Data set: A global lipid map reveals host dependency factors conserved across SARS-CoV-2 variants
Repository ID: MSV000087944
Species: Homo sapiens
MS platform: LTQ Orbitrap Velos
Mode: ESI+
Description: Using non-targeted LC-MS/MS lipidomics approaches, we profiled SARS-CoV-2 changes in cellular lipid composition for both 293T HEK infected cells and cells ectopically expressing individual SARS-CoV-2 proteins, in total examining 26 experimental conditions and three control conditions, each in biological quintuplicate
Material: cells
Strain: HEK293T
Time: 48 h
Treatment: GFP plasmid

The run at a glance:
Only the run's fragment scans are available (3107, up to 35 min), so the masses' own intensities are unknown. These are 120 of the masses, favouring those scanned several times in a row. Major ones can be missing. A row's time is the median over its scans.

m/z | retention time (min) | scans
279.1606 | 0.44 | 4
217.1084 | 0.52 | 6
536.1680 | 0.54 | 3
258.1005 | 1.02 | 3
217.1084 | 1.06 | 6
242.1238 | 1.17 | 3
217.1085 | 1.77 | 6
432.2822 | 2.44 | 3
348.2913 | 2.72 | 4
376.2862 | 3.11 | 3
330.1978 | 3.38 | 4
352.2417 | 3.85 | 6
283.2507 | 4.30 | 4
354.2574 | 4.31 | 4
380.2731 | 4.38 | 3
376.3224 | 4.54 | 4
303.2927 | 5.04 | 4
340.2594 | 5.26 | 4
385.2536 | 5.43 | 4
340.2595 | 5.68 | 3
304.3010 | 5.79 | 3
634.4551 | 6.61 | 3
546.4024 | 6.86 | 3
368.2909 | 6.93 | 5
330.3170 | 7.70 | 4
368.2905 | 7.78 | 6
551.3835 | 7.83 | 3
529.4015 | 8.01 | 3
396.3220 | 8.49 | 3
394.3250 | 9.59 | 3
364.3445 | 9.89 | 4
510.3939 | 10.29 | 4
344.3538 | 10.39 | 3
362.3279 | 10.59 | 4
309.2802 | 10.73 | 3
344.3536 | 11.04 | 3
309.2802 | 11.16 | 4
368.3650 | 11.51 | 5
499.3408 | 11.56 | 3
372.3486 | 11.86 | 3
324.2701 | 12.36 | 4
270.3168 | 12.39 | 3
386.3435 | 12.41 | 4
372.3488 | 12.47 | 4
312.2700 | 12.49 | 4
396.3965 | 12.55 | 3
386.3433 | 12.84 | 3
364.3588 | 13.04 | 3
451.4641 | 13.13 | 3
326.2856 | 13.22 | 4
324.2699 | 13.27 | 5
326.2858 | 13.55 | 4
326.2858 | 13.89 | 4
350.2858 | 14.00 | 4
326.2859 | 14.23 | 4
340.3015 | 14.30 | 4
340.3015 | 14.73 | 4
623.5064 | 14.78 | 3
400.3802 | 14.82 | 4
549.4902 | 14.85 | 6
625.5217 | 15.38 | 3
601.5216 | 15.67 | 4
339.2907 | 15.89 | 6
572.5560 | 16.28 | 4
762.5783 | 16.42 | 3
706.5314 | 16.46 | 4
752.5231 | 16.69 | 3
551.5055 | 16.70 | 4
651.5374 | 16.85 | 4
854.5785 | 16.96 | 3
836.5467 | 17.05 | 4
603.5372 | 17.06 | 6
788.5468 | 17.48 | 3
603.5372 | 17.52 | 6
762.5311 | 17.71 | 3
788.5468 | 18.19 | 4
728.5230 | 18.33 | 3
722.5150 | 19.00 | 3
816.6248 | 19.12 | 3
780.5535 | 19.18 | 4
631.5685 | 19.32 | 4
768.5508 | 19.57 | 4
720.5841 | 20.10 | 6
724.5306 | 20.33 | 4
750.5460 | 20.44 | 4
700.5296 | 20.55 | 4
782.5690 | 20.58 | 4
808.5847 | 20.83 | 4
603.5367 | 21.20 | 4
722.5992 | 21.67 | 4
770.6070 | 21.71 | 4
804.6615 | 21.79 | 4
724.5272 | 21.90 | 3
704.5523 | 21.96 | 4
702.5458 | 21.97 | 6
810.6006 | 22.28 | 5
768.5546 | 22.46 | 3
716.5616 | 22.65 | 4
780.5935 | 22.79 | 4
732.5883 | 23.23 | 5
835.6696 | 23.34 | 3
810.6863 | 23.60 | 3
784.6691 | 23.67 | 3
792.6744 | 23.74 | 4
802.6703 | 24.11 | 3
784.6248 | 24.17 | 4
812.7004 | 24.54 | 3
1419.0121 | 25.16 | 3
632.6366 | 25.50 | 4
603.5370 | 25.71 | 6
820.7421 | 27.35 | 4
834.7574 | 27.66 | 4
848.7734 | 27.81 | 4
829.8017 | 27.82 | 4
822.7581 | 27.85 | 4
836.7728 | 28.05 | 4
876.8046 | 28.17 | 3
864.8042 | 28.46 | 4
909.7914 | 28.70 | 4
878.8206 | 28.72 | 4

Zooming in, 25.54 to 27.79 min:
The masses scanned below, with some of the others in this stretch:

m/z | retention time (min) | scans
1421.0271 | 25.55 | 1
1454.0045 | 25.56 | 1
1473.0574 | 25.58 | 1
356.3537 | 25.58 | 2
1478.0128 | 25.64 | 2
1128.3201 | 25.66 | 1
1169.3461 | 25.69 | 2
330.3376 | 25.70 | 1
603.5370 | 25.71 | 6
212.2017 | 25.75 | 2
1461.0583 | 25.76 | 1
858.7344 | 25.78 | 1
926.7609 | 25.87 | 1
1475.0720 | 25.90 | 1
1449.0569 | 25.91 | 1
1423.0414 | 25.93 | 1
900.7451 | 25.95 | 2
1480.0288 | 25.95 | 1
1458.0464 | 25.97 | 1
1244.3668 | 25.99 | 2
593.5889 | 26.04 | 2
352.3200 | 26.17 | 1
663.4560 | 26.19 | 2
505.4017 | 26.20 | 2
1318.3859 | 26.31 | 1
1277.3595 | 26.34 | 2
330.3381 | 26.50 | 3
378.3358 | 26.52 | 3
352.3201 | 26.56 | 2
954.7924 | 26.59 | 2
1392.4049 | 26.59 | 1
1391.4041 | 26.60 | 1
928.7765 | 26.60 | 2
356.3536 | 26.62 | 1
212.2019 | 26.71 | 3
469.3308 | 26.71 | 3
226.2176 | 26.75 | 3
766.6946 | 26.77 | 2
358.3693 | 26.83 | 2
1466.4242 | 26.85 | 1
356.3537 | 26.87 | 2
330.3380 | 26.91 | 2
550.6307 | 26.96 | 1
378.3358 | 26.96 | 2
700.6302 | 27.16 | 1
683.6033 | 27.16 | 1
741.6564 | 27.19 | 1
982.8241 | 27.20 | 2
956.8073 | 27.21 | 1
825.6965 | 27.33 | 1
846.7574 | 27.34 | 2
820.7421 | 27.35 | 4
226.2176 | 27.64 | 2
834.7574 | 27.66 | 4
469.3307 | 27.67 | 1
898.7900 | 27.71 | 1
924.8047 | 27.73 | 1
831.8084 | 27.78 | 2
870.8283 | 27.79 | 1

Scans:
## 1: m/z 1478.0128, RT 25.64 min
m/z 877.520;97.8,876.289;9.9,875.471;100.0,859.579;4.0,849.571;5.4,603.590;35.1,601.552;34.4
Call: Tentative composition C81H148NaO17P2+. This scan alone may not settle the call. Much of the strong signal is not assigned to this ion.

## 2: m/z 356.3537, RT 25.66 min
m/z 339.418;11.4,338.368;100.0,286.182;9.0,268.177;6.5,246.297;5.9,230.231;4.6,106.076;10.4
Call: The ion is C22H46NO2+. Much of the strong signal is not assigned to this ion.

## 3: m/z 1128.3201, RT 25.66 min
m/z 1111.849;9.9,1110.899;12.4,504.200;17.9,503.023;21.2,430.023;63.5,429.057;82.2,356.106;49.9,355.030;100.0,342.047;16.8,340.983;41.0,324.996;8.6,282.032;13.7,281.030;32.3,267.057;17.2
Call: Likely siloxane background ion. This scan alone may not settle the call. Estimated probability 0.93.

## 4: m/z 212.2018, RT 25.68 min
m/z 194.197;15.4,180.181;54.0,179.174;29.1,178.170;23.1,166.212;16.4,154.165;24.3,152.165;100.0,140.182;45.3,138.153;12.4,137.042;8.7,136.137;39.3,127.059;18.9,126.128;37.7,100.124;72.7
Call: Tentative composition C13H26NO+. Much of the strong signal is not assigned to this ion.

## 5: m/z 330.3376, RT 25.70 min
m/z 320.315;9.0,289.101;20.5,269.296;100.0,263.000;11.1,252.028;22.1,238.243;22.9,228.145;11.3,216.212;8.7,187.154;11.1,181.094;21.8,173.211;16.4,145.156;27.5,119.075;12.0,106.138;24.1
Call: Tentative composition C20H44NO2+. Much of the strong signal is not assigned to this ion.

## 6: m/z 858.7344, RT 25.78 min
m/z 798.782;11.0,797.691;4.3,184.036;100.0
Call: Tentative composition C50H101NO7P+. This scan alone may not settle the call.

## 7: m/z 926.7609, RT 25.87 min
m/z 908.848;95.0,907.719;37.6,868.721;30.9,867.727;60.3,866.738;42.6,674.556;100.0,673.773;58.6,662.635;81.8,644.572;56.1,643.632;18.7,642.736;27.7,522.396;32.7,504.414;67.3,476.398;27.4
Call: Tentative composition C54H105NO8P+. Another ion of the same compound would help confirm this.

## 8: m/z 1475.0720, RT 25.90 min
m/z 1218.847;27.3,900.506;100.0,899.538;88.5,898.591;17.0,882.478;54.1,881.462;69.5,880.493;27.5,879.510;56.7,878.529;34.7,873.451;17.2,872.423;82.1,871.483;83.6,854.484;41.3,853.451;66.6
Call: Tentative composition C81H154NO17P2+. This scan alone may not settle the call. Much of the strong signal is not assigned to this ion.

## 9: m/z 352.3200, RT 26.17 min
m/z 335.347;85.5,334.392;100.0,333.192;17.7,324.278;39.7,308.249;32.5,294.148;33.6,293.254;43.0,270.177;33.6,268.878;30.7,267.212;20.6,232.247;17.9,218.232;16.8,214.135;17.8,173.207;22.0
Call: Tentative composition C20H43NNaO2+. Another ion of the same compound would help confirm this. Much of the strong signal is not assigned to this ion.

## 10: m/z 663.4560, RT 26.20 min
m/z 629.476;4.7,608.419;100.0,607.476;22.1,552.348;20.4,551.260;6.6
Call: [M+H]+ of C42H63O4P, probably Tris(2,4-di-tert-butylphenyl)phosphate, CC(C)(C)c1ccc(OP(=O)(Oc2ccc(C(C)(C)C)cc2C(C)(C)C)Oc2ccc(C(C)(C)C)cc2C(C)(C)C)c(C(C)(C)C)c1. Estimated probability 0.77. Likely class: Organic phosphoric acids and derivatives. This scan alone may not settle the call.
Structure candidates for C42H63O4P [M+H]+, most likely first:
0.77 Tris(2,4-di-tert-butylphenyl)phosphate, CC(C)(C)c1ccc(OP(=O)(Oc2ccc(C(C)(C)C)cc2C(C)(C)C)Oc2ccc(C(C)(C)C)cc2C(C)(C)C)c(C(C)(C)C)c1
0.23 not listed

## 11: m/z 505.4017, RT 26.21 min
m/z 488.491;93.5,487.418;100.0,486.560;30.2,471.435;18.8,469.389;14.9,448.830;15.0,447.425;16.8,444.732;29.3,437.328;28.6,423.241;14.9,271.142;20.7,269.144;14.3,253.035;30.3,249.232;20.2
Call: Tentative composition C30H53N2O4+. This scan alone may not settle the call.

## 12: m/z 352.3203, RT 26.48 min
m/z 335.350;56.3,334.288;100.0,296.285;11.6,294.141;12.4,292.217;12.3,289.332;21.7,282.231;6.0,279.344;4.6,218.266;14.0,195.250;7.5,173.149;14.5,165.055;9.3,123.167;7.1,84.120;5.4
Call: Tentative composition C20H43NNaO2+. Another ion of the same compound would help confirm this. Much of the strong signal is not assigned to this ion.

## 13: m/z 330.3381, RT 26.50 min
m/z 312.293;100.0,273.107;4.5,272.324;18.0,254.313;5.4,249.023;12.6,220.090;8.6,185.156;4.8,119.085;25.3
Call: Tentative composition C20H44NO2+. Much of the strong signal is not assigned to this ion.

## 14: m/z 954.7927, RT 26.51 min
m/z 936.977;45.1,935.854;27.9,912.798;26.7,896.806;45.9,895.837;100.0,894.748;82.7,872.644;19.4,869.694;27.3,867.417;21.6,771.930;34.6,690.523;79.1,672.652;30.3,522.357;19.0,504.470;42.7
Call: Tentative composition C56H109NO8P+. Another ion of the same compound would help confirm this.

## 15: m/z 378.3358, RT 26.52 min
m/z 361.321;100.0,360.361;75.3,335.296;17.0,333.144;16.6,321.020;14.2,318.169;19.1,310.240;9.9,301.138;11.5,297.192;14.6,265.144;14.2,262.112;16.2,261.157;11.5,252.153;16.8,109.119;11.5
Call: Tentative composition C22H45NNaO2+. Another ion of the same compound would help confirm this. Much of the strong signal is not assigned to this ion.

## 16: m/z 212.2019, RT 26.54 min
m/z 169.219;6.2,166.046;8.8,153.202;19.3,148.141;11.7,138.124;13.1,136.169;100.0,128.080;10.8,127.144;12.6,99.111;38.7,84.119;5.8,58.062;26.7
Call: Tentative composition C13H26NO+. This scan alone may not settle the call. Much of the strong signal is not assigned to this ion.

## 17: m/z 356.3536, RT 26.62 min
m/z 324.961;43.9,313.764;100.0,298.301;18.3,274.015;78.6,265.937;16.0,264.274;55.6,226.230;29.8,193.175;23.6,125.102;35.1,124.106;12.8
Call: The ion is C22H46NO2+. Much of the strong signal is not assigned to this ion.

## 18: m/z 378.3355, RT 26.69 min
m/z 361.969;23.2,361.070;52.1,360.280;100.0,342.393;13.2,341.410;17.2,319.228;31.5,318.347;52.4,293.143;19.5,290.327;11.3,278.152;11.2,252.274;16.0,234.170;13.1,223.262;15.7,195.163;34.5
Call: The ion is C22H45NNaO2+. Another ion of the same compound would help confirm this. Much of the strong signal is not assigned to this ion.

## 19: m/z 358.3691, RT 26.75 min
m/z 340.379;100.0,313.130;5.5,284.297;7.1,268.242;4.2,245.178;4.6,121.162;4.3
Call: Tentative composition C22H48NO2+.

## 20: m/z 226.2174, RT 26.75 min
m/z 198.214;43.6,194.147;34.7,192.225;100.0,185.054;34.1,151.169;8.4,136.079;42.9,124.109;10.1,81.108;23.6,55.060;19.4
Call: Tentative composition C14H28NO+. This scan alone may not settle the call. Much of the strong signal is not assigned to this ion.

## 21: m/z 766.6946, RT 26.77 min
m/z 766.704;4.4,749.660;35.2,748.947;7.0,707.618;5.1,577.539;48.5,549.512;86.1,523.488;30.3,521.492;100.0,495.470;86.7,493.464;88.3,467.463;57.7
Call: The ion is C47H92NO6+.

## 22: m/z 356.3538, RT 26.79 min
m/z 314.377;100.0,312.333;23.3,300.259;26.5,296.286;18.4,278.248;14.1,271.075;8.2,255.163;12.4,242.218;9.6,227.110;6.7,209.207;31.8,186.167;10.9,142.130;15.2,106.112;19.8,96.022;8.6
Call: The ion is C22H46NO2+. Much of the strong signal is not assigned to this ion.

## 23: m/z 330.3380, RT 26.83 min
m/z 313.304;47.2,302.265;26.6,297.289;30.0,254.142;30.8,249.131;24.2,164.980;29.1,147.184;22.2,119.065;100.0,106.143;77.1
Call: Tentative composition C20H44NO2+. Much of the strong signal is not assigned to this ion.

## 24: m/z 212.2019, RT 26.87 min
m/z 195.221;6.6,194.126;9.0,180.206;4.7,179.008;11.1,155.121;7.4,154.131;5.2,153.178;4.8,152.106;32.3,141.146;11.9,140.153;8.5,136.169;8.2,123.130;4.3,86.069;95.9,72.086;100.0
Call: Tentative composition C13H26NO+. This scan alone may not settle the call. Much of the strong signal is not assigned to this ion.

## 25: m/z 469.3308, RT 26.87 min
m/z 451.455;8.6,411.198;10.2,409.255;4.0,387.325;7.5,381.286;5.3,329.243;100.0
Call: Tentative composition C28H46NaO4+. This scan alone may not settle the call.

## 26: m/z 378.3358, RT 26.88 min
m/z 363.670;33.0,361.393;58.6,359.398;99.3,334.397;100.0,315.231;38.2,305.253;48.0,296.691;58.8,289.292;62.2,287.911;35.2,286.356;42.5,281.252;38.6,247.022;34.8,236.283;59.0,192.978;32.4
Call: The ion is C22H45NNaO2+. Another ion of the same compound would help confirm this. Much of the strong signal is not assigned to this ion.

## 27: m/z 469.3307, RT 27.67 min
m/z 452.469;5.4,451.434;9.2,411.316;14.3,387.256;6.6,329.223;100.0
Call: Tentative composition C28H46NaO4+. This scan alone may not settle the call. Much of the strong signal is not assigned to this ion.

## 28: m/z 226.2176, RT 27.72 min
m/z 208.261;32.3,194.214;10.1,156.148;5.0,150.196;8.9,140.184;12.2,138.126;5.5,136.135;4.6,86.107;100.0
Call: Tentative composition C14H28NO+. This scan alone may not settle the call. Much of the strong signal is not assigned to this ion.

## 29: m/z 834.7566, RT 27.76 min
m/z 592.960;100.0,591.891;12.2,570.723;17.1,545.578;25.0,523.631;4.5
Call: Tentative composition C52H100NO6+. This scan alone may not settle the call. Much of the strong signal is not assigned to this ion.

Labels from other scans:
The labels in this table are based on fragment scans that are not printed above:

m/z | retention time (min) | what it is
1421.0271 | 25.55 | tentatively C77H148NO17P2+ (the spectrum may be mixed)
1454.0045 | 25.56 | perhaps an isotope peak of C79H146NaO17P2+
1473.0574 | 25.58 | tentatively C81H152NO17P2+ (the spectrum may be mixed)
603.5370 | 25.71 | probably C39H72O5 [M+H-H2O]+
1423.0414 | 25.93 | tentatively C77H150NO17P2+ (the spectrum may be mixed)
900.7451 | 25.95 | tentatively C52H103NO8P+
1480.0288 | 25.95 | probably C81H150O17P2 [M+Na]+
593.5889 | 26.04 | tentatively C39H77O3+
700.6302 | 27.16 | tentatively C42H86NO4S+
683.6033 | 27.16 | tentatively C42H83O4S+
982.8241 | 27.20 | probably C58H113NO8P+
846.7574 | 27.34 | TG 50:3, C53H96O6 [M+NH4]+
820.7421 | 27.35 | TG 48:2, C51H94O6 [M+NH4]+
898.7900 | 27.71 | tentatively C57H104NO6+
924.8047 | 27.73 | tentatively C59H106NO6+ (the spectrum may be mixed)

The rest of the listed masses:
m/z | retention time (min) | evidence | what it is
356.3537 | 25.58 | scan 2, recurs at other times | probably C22H46NO2+ (the spectrum may be mixed) (perhaps background, or a peak's tail)
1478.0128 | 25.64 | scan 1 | tentatively C81H148NaO17P2+ (the spectrum may be mixed)
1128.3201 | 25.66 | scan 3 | probably a siloxane background ion
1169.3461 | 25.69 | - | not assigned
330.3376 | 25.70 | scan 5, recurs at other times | tentatively C20H44NO2+ (the spectrum may be mixed) (perhaps background, or a peak's tail)
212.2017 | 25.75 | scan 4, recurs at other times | tentatively C13H26NO+ (the spectrum may be mixed) (perhaps background, or a peak's tail)
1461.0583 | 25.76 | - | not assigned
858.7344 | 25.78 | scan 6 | tentatively C50H101NO7P+
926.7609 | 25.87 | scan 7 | tentatively C54H105NO8P+
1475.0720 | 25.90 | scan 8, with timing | probably [M+NH4]+ of the molecule that gives 1480.0288 (C81H150O17P2)
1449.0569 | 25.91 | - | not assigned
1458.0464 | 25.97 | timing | probably [M+H]+ of the molecule that gives 1480.0288 (C81H150O17P2)
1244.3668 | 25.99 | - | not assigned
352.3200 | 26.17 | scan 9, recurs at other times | tentatively C20H43NNaO2+ (the spectrum may be mixed) (perhaps background, or a peak's tail)
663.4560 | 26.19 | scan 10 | likely Tris(2,4-di-tert-butylphenyl)phosphate, C42H63O4P [M+H]+, usually a lab contaminant
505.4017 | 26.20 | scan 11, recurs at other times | tentatively C30H53N2O4+ (perhaps background, or a peak's tail)
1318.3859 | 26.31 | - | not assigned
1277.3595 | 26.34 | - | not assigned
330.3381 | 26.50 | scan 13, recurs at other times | tentatively C20H44NO2+ (the spectrum may be mixed) (perhaps background, or a peak's tail)
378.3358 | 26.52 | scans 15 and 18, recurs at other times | tentatively C22H45NNaO2+ (the spectrum may be mixed) (perhaps background, or a peak's tail)
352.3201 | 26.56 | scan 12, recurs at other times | tentatively C20H43NNaO2+ (the spectrum may be mixed) (perhaps background, or a peak's tail)
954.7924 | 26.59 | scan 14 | tentatively C56H109NO8P+
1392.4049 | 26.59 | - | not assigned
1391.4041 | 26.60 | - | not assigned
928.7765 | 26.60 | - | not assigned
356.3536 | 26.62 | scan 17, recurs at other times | probably C22H46NO2+ (the spectrum may be mixed) (perhaps background, or a peak's tail)
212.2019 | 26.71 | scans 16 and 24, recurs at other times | tentatively C13H26NO+ (the spectrum may be mixed) (perhaps background, or a peak's tail)
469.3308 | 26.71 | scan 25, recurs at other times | tentatively C28H46NaO4+ (perhaps background, or a peak's tail)
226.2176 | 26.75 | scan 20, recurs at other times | tentatively C14H28NO+ (the spectrum may be mixed) (perhaps background, or a peak's tail)
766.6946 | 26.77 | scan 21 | probably C47H92NO6+
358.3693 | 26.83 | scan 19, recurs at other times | tentatively C22H48NO2+ (perhaps background, or a peak's tail)
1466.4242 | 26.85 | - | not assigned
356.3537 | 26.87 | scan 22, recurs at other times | probably C22H46NO2+ (the spectrum may be mixed) (perhaps background, or a peak's tail)
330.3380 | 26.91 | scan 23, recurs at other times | tentatively C20H44NO2+ (the spectrum may be mixed) (perhaps background, or a peak's tail)
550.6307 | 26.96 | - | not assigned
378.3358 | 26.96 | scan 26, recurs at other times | probably C22H45NNaO2+ (the spectrum may be mixed) (perhaps background, or a peak's tail)
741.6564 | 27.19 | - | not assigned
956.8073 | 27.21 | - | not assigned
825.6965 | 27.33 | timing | probably [M+Na]+ of the molecule that gives 820.7421 (TG 48:2)
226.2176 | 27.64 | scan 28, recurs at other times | tentatively C14H28NO+ (the spectrum may be mixed) (perhaps background, or a peak's tail)
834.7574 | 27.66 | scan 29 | tentatively C52H100NO6+ (the spectrum may be mixed)
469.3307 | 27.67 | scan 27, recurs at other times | tentatively C28H46NaO4+ (the spectrum may be mixed) (perhaps background, or a peak's tail)
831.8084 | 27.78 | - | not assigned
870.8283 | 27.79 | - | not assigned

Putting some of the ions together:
- At 25.95 min, 3 masses probably come from one molecule, C81H150O17P2: 1480.0288 [M+Na]+, 1458.0464 [M+H]+ and 1475.0720 [M+NH4]+.
- At 27.35 min, 2 masses probably come from one molecule, TG 48:2 (C51H94O6): 820.7421 [M+NH4]+ and 825.6965 [M+Na]+.